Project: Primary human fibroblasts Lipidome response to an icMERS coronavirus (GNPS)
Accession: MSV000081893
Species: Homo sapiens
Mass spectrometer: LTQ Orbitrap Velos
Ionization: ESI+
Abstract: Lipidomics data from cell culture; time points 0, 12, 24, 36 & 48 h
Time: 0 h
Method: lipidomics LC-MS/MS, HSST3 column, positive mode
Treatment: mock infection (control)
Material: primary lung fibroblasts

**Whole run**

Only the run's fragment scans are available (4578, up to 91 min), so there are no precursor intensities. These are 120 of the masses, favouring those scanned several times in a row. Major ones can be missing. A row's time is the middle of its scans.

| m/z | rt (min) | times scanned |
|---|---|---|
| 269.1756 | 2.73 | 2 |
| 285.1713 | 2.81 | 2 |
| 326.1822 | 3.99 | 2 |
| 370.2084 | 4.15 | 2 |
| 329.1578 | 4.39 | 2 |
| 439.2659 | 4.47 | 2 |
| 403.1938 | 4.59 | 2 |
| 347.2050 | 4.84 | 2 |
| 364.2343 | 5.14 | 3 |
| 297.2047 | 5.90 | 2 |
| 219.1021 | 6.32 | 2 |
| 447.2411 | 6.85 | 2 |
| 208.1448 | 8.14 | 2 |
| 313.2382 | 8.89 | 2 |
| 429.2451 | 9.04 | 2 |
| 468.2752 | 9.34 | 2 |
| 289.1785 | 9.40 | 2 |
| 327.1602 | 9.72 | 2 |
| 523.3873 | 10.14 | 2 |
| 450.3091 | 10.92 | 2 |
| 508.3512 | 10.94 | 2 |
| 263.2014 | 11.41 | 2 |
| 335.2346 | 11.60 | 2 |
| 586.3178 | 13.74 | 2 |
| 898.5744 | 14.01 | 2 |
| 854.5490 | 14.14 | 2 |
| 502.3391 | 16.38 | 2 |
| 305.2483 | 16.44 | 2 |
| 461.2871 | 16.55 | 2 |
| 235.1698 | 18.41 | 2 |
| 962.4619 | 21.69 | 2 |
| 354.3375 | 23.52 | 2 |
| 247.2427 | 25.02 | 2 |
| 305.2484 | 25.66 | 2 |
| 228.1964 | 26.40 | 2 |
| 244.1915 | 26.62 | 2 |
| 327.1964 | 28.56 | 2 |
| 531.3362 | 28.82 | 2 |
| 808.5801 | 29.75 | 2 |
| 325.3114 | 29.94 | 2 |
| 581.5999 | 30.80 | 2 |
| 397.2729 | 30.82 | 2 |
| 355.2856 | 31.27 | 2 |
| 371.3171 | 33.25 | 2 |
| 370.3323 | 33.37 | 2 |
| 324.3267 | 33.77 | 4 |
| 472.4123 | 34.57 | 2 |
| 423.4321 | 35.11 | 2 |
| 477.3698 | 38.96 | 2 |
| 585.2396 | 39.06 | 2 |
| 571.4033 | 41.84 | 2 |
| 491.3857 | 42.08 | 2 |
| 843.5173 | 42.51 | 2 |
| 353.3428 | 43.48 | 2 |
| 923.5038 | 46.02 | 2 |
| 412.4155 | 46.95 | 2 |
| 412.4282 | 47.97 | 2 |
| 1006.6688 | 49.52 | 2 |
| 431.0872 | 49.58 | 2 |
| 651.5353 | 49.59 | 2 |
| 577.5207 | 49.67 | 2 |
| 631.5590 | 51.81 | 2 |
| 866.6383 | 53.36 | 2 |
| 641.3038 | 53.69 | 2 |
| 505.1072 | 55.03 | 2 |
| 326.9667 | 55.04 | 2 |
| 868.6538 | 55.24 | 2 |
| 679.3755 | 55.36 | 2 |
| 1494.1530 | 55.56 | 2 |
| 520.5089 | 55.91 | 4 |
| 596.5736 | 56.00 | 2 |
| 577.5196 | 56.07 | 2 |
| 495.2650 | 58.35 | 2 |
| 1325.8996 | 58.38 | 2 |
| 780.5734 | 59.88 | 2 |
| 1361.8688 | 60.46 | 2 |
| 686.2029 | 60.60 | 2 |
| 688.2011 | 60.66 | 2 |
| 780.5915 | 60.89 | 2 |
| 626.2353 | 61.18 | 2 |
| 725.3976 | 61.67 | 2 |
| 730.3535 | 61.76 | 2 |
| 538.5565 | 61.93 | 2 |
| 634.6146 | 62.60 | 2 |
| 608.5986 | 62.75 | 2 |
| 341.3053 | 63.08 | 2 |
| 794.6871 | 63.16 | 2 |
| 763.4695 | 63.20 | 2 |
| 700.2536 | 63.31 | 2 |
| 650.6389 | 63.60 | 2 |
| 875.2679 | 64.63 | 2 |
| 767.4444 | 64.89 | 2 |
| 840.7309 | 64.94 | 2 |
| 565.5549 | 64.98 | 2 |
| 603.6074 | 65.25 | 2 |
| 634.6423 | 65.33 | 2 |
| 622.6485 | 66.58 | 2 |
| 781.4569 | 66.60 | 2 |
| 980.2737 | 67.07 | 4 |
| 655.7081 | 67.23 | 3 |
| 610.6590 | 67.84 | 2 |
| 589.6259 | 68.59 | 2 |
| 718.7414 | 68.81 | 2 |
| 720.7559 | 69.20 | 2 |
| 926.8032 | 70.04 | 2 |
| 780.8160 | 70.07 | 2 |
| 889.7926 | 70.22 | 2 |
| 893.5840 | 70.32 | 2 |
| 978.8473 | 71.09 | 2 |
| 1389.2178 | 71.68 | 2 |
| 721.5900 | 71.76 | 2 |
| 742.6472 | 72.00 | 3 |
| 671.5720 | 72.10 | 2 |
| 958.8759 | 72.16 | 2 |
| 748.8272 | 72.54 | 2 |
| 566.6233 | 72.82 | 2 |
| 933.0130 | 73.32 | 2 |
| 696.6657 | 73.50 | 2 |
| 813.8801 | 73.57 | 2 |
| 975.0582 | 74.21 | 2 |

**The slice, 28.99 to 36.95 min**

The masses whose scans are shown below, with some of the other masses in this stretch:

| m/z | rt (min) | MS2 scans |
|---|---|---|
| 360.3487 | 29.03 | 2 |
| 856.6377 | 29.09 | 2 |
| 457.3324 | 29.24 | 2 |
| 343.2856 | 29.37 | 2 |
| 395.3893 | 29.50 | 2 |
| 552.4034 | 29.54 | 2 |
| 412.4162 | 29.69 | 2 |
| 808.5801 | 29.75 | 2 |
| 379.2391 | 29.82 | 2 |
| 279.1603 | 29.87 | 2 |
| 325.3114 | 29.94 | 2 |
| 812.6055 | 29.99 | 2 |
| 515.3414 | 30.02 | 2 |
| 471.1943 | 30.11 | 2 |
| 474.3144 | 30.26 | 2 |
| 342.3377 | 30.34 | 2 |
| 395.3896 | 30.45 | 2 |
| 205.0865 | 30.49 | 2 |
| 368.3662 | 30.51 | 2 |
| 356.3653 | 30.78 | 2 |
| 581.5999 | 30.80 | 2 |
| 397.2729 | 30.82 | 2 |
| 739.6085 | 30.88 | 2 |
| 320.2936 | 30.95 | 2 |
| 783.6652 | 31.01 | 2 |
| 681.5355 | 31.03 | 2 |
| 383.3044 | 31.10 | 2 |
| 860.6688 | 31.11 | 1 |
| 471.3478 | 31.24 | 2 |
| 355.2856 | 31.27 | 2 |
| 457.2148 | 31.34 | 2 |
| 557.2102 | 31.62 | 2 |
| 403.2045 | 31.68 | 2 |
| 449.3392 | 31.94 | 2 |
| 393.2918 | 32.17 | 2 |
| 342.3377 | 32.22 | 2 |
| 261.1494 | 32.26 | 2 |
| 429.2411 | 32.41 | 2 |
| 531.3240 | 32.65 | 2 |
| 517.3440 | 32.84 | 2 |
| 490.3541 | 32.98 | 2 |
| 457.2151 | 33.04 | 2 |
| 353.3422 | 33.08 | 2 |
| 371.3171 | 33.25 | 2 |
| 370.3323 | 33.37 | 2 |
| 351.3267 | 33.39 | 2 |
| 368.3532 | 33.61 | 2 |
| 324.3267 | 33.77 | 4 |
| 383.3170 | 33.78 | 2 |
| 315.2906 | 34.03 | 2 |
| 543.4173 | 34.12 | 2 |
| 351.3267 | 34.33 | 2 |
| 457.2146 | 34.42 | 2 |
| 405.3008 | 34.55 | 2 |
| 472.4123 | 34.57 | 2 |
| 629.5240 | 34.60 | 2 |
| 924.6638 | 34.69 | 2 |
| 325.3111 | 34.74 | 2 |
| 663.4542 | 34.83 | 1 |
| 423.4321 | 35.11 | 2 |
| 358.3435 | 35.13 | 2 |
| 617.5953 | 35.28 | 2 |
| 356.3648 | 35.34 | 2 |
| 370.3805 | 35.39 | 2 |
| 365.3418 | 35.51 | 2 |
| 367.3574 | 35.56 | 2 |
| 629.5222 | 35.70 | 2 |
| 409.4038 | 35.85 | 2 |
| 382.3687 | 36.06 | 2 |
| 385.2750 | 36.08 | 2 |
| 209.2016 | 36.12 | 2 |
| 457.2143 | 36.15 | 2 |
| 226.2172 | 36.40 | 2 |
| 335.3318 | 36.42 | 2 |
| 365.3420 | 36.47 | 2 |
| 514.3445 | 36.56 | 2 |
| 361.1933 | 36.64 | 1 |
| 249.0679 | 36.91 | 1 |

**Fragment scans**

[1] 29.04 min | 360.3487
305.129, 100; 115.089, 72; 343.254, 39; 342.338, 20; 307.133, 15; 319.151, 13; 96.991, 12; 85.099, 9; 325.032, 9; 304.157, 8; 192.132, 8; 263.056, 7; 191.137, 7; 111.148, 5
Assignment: Tentative composition C21H46NO3+. Some main peaks are unassigned, so the spectrum may be mixed.

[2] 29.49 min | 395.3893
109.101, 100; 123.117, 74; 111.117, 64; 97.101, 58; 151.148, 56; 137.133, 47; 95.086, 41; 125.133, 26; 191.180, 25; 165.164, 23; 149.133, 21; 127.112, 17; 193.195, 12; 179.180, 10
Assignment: Ion C26H51O2+, likely [M+H]+ of C26H50O2; structure open. Estimated probability 0.80.
Annotated peaks:
  95.086 C7H11+
  97.101 C7H13+
  109.101 C8H13+
  111.117 C8H15+
  123.117 C9H15+
  125.133 C9H17+
  127.112 C8H15O+
  137.133 C10H17+
  149.133 C11H17+
  151.148 C11H19+
  165.164 C12H21+
  179.180 C13H23+
  191.180 C14H23+
  193.195 C14H25+

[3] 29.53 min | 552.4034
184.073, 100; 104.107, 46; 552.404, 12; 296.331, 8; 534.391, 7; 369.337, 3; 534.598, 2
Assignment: lysophosphatidylcholine; LPC 20:0; C28H58NO7P; [M+H]+.
Annotated peaks:
  104.107 C5H14NO+
  184.073 C5H15NO4P+
  296.331 C20H42N+
  534.391 C28H57NO6P+ loss of H2O
  552.404 precursor

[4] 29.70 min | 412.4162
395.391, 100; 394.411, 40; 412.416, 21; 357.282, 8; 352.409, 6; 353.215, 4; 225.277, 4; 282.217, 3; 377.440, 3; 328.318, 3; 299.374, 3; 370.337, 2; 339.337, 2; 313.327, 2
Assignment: Ion formula C26H54NO2+; adduct and structure open. Estimated probability 0.96.
Annotated peaks:
  395.391 C26H51O2+ loss of NH3
  412.416 precursor

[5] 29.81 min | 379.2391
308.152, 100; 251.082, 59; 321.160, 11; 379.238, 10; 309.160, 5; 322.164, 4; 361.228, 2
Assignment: Ion C24H31N2O2+, likely [M+H]+ of C24H30N2O2; structure open. Estimated probability 1.00. Class: Anthracenes.
Annotated peaks:
  251.082 C15H11N2O2+
  308.152 C19H20N2O2+•
  309.160 C19H21N2O2+ loss of C5H10
  321.160 C20H21N2O2+ loss of C4H10
  379.238 precursor
Possible structures for C24H30N2O2 [M+H]+ (probability):
  1,4-bis(pentylamino)anthracene-9,10-dione, CCCCCNc1ccc(NCCCCC)c2c1C(=O)c1ccccc1C2=O 48%
  1,4-bis(3-methylbutylamino)anthracene-9,10-dione, CC(C)CCNc1ccc(NCCC(C)C)c2c1C(=O)c1ccccc1C2=O 5%
  1,4-bis(2-methylbutylamino)anthracene-9,10-dione, CCC(C)CNc1ccc(NCC(C)CC)c2c1C(=O)c1ccccc1C2=O 4%
  1,5-bis(pentylamino)anthracene-9,10-dione, CCCCCNc1cccc2c1C(=O)c1cccc(NCCCCC)c1C2=O 3%
  something else 40%

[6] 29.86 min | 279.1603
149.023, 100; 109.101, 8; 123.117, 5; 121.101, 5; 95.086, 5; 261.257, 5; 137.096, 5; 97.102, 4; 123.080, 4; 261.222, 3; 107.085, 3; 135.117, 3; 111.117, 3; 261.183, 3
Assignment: Ion C16H23O4+, likely [M+H]+ of C16H22O4; structure open. Estimated probability 0.94. Class: Benzene and substituted derivatives.
Annotated peaks:
  95.086 C7H11+
  109.101 C8H13+
  121.101 C9H13+
  123.117 C9H15+
  137.096 C9H13O+
  149.023 C8H5O3+

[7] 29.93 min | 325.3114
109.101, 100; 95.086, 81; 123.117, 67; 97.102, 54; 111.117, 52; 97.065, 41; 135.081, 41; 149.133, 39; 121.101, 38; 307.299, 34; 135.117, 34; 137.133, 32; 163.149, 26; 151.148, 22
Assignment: Ion C21H41O2+, likely [M+H]+ of C21H40O2; structure open. Estimated probability 0.87.
Annotated peaks:
  95.086 C7H11+
  97.065 C6H9O+
  97.102 C7H13+
  109.101 C8H13+
  111.117 C8H15+
  121.101 C9H13+
  123.117 C9H15+
  135.117 C10H15+
  137.133 C10H17+
  149.133 C11H17+
  151.148 C11H19+
  163.149 C12H19+
  307.299 C21H39O+ loss of H2O

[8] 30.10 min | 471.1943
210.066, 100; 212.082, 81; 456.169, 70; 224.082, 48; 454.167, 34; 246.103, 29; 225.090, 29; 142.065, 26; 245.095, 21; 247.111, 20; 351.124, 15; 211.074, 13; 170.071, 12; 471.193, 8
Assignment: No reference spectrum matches. Formula candidates: C25H31N2O5S+, score 0.29; C28H27N2O5+, score 0.14. Precursor loses NH3 to 454.167. By mass alone: 142.065 C10H8N+.

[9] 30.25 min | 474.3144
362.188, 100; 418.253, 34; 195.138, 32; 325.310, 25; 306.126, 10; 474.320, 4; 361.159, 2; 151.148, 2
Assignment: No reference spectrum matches. Formula candidates: C28H45NO3P+, score 0.13. Precursor loses C4H8 to 418.253.

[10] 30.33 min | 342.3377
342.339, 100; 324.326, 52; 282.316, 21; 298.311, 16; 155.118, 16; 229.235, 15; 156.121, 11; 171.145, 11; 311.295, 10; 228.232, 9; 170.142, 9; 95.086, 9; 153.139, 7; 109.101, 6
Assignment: Tentative composition C21H44NO2+. Estimated probability 0.78.
Annotated peaks:
  95.086 C7H11+
  109.101 C8H13+
  228.232 C14H30NO+
  282.316 C19H40N+ loss of C2H4O2
  298.311 C19H40NO+ loss of C2H4O
  311.295 C20H39O2+ loss of CH5N
  324.326 C21H42NO+ loss of H2O
  342.339 precursor

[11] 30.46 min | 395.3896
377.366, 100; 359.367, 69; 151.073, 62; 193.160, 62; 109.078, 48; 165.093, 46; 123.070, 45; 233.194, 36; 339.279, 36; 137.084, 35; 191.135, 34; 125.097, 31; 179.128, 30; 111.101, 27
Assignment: Ion formula C26H51O2+; adduct and structure open. This scan alone may not settle the call. Some main peaks are unassigned, so the spectrum may be mixed.

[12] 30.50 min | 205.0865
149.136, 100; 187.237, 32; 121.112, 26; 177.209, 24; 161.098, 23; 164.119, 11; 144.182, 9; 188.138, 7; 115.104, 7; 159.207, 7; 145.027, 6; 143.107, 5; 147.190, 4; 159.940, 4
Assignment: Ion formula C12H13O3+; adduct and structure open. This scan alone may not settle the call. Some main peaks are unassigned, so the spectrum may be mixed.

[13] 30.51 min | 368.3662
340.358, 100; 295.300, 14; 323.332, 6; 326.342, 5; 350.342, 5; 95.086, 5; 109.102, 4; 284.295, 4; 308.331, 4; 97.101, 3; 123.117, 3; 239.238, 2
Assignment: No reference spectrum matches. Formula candidates: C22H46N3O+, score 0.16.

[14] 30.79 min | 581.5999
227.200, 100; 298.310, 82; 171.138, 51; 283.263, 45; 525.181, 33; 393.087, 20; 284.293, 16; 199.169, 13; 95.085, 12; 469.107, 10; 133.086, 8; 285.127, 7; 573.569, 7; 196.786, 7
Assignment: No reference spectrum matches. Formula candidates: C37H77N2O2+, score 0.41. By mass alone: 95.085 C7H11+.

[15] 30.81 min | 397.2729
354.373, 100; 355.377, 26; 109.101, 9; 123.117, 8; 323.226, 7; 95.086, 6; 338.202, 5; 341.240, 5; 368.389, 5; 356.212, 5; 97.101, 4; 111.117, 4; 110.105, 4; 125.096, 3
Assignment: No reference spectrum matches. No formula scored well. By mass alone: 123.117 C9H15+, 109.101 C8H13+, 95.086 C7H11+.

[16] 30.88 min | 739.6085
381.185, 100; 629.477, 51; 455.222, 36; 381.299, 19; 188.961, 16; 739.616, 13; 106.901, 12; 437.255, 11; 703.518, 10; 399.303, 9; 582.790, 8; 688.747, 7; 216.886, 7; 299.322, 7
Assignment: Tentative composition C42H84NaO8+. This ion alone may not settle the call.

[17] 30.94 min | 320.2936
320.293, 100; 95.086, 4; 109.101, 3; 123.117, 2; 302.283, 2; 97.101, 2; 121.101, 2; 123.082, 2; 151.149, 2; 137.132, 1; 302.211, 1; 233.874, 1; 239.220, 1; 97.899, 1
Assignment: Tentative composition C21H38NO+. Estimated probability 0.70.
Annotated peaks:
  95.086 C7H11+
  97.101 C7H13+
  109.101 C8H13+
  121.101 C9H13+
  123.082 C8H11O+
  123.117 C9H15+
  137.132 C10H17+
  151.149 C11H19+
  302.283 C21H36N+ loss of H2O
  320.293 precursor

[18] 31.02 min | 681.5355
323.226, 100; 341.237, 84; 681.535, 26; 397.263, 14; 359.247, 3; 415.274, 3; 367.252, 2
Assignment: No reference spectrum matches. Formula candidates: C37H79O6P2+, score 0.54; C39H74N2O5P+, score 0.13. If right, neutral C37H78O6P2, [M+H]+.

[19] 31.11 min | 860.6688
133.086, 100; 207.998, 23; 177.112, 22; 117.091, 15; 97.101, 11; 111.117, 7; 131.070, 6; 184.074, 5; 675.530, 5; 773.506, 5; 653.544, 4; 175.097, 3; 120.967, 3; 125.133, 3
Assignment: Ion C44H94NO14+, likely [M+NH4]+ of C44H90O14; structure open. Estimated probability 0.90. Class: Organooxygen compounds.
Annotated peaks:
  97.101 C7H13+
  111.117 C8H15+
  117.091 C6H13O2+
  131.070 C6H11O3+
  133.086 C6H13O3+
  177.112 C8H17O4+
Possible structures for C44H90O14 [M+NH4]+ (probability):
  CCCCCCCCCCCCCCCCCCOCCOCCOCCOCCOCCOCCOCCOCCOCCOCCOCCOCCOCCO 52%
  something else 48%

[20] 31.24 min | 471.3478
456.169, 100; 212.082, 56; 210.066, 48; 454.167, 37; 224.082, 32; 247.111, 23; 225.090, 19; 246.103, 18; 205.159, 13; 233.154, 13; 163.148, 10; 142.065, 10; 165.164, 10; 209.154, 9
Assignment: Ion C30H47O4+, likely [M+H]+ of C30H46O4; structure open. This scan alone may not settle the call. Estimated probability 0.74.
Annotated peaks:
  163.148 C12H19+
  165.164 C12H21+
  205.159 C14H21O+
  209.154 C13H21O2+
  210.066 C14H10O2+•
  212.082 C14H12O2+•
  224.082 C15H12O2+•
  225.090 C15H13O2+
  233.154 C15H21O2+
  247.111 C18H15O+

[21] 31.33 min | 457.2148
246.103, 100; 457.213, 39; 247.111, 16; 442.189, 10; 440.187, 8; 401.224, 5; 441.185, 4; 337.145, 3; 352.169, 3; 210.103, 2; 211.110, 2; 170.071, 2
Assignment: Likely Sudan Black B, CC1(C)Nc2cccc3c(N=Nc4ccc(N=Nc5ccccc5)c5ccccc45)ccc(c23)N1 or a close isomer (C29H24N6, [M+H]+). Estimated probability 0.76.
Annotated peaks:
  246.103 C16H12N3+
  247.111 C16H13N3+•
  440.187 C29H22N5+ loss of NH3
  442.189 C28H22N6+•
  457.213 precursor
Possible structures for C29H24N6 [M+H]+ (probability):
  Sudan Black B, CC1(C)Nc2cccc3c(N=Nc4ccc(N=Nc5ccccc5)c5ccccc45)ccc(c23)N1 34%
  CC1(C)Nc2cccc3ccc(N=Nc4ccc(N=Nc5ccccc5)c5ccccc45)c(c23)N1 8%
  something else 58%

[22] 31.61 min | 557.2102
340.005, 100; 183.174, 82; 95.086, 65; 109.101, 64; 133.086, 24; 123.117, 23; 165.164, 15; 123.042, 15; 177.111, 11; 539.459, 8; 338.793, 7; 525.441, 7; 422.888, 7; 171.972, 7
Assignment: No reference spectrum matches. No formula scored well. By mass alone: 165.164 C12H21+, 123.117 C9H15+, 109.101 C8H13+, 95.086 C7H11+.

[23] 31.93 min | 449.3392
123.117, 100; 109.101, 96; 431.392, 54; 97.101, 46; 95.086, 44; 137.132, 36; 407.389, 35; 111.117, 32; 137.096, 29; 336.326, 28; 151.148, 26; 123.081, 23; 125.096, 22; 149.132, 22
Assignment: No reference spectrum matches. No formula scored well. By mass alone: 137.132 C10H17+, 123.117 C9H15+, 111.117 C8H15+, 109.101 C8H13+, 97.101 C7H13+, 95.086 C7H11+.

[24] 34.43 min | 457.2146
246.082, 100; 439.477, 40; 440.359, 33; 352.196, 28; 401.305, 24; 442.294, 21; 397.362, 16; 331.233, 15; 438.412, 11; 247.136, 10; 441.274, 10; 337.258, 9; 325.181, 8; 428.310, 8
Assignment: Tentative composition C29H25N6+. This scan alone may not settle the call.

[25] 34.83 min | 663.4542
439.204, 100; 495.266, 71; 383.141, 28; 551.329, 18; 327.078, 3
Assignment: Ion formula C42H64O4P+; adduct and structure open. Estimated probability 1.00. Class: Organic phosphoric acids and derivatives.
Annotated peaks:
  383.141 C22H24O4P+
  439.204 C26H32O4P+
  495.266 C30H40O4P+
  551.329 C34H48O4P+

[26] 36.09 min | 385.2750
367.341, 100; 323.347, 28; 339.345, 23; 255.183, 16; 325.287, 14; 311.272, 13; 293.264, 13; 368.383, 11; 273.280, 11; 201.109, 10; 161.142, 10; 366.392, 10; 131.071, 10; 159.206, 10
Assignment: Tentative composition C25H37O3+. This scan alone may not settle the call. Some main peaks are unassigned, so the spectrum may be mixed.

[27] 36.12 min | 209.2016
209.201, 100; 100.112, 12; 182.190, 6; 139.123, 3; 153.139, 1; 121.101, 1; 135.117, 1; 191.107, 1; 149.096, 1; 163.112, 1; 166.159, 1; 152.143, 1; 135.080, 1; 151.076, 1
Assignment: Ion C13H25N2+, likely [M+H]+ of C13H24N2; structure open. Estimated probability 0.81.
Annotated peaks:
  100.112 C6H14N+
  121.101 C9H13+ loss of C4H12N2
  135.117 C10H15+ loss of C3H10N2
  139.123 C8H15N2+ loss of C5H10
  152.143 C10H18N+ loss of C3H7N
  153.139 C9H17N2+ loss of C4H8
  166.159 C11H20N+ loss of C2H5N
  182.190 C12H24N+ loss of HCN
  209.201 precursor

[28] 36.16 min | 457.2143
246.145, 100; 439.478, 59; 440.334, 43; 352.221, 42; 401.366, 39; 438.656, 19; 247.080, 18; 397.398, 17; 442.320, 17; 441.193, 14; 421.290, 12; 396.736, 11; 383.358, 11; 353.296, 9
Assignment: Tentative composition C29H25N6+. This scan alone may not settle the call.

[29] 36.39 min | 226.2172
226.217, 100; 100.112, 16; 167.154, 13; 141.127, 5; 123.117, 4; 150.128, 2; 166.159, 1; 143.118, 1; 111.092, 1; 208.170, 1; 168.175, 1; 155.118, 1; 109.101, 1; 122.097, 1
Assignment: Tentative composition C14H28NO+. This scan alone may not settle the call. Estimated probability 0.59.
Annotated peaks:
  100.112 C6H14N+
  123.117 C9H15+
  141.127 C9H17O+ loss of C5H11N
  166.159 C11H20N+ loss of C3H8O
  168.175 C11H22N+ loss of C3H6O
  226.217 precursor

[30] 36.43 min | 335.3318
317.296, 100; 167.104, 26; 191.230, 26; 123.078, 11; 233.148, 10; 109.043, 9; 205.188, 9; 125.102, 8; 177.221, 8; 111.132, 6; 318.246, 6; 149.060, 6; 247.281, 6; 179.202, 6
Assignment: Ion formula C23H43O+; adduct and structure open. This scan alone may not settle the call. Some main peaks are unassigned, so the spectrum may be mixed.

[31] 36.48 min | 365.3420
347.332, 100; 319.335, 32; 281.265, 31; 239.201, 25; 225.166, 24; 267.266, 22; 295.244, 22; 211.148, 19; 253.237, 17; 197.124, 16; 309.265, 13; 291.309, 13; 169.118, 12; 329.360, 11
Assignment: Ion C24H45O2+, likely [M+H]+ of C24H44O2; structure open. Some main peaks are unassigned, so the spectrum may be mixed.

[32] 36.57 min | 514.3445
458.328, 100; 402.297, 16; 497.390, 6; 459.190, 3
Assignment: Tentative composition C31H49NO3P+. This ion alone may not settle the call.

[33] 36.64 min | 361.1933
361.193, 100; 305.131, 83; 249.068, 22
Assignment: Ion C21H30O3P+, likely [M+H]+ of C21H29O3P; structure open. Estimated probability 0.70. Class: Benzene and substituted derivatives.
Annotated peaks:
  249.068 C13H14O3P+
  305.131 C17H22O3P+ loss of C4H8
  361.193 precursor
Possible structures for C21H29O3P [M+H]+ (probability):
  CC(C)(C)c1ccc(OP(C)(=O)Oc2ccc(C(C)(C)C)cc2)cc1 20%
  CC(C)(C)c1ccccc1OP(C)(=O)Oc1ccccc1C(C)(C)C (in silico) 4%
  something else 76%

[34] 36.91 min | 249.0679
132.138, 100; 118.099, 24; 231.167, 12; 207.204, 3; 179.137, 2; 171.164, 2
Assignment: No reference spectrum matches. No formula scored well. By mass alone: 118.099 C4H12N3O+.

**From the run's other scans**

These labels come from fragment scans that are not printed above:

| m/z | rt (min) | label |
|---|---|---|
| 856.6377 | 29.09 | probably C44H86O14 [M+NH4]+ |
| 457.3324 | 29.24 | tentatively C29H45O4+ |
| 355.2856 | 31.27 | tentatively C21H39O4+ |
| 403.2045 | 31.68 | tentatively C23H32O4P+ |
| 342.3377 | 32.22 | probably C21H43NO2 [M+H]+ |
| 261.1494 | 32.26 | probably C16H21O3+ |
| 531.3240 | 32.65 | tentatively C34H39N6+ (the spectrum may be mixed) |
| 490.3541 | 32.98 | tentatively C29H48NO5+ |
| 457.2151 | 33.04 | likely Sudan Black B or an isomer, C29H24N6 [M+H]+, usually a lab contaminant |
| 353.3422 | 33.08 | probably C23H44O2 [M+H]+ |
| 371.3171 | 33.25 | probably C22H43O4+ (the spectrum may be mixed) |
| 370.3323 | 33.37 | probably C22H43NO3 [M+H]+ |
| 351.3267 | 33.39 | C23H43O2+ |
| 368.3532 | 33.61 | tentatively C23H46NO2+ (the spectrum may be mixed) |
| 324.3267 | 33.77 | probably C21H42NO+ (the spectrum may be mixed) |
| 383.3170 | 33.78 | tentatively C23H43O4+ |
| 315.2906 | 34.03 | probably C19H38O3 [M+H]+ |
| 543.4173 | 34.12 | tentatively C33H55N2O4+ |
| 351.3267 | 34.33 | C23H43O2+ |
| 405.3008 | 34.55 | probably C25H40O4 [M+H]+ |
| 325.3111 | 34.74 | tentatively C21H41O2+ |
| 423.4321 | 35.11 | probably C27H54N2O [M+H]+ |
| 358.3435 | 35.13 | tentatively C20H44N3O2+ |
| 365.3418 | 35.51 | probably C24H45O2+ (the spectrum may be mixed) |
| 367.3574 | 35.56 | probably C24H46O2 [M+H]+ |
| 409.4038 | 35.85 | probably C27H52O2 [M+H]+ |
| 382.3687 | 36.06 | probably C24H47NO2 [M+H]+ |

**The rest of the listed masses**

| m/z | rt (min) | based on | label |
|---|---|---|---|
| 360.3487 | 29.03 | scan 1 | tentatively C21H46NO3+ (the spectrum may be mixed) |
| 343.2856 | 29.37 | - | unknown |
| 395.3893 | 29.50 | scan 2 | probably C26H50O2 [M+H]+ |
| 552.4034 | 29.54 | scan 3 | LPC 20:0, C28H58NO7P [M+H]+ |
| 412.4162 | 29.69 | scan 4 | C26H54NO2+ |
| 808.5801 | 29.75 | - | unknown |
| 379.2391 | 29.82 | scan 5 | probably C24H30N2O2 [M+H]+ |
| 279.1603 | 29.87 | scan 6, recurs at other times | probably C16H22O4 [M+H]+ (perhaps background, or a peak's tail) |
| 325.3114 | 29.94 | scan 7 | probably C21H40O2 [M+H]+ |
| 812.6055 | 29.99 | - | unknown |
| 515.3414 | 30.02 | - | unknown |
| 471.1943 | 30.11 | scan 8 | unknown |
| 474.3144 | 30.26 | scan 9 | unknown |
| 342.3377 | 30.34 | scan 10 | tentatively C21H44NO2+ |
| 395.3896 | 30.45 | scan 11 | probably C26H51O2+ (the spectrum may be mixed) |
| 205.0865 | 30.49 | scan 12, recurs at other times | probably C12H13O3+ (the spectrum may be mixed) (perhaps background, or a peak's tail) |
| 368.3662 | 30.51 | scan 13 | unknown |
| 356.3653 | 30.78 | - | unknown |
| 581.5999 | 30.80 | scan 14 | unknown |
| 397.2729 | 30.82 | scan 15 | unknown |
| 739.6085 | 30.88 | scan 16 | tentatively C42H84NaO8+ |
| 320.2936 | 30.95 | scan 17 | tentatively C21H38NO+ |
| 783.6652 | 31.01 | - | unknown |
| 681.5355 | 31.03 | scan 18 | unknown |
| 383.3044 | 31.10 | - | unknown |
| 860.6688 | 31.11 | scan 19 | probably C44H90O14 [M+NH4]+ |
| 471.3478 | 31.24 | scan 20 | probably C30H46O4 [M+H]+ |
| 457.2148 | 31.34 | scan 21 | likely Sudan Black B or an isomer, C29H24N6 [M+H]+, usually a lab contaminant |
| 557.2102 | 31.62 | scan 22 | unknown |
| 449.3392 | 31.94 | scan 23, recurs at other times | unknown (perhaps background, or a peak's tail) |
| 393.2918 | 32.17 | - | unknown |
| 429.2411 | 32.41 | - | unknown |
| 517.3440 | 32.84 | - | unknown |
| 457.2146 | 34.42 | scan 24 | tentatively C29H25N6+ |
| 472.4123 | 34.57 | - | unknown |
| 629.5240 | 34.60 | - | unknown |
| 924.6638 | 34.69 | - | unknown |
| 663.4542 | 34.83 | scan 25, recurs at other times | C42H64O4P+ (perhaps background, or a peak's tail) |
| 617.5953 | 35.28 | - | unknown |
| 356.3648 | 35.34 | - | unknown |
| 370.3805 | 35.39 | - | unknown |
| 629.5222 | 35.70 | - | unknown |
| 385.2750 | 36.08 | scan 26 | tentatively C25H37O3+ (the spectrum may be mixed) |
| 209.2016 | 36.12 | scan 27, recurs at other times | probably C13H24N2 [M+H]+ (perhaps background, or a peak's tail) |
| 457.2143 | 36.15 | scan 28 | tentatively C29H25N6+ |
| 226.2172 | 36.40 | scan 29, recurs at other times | tentatively C14H28NO+ (perhaps background, or a peak's tail) |
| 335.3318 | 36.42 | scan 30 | probably C23H43O+ (the spectrum may be mixed) |
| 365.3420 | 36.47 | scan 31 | probably C24H44O2 [M+H]+ (the spectrum may be mixed) |
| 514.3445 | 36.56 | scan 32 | tentatively C31H49NO3P+ |
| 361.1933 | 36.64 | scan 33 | probably C21H29O3P [M+H]+ |
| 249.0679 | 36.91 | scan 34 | unknown |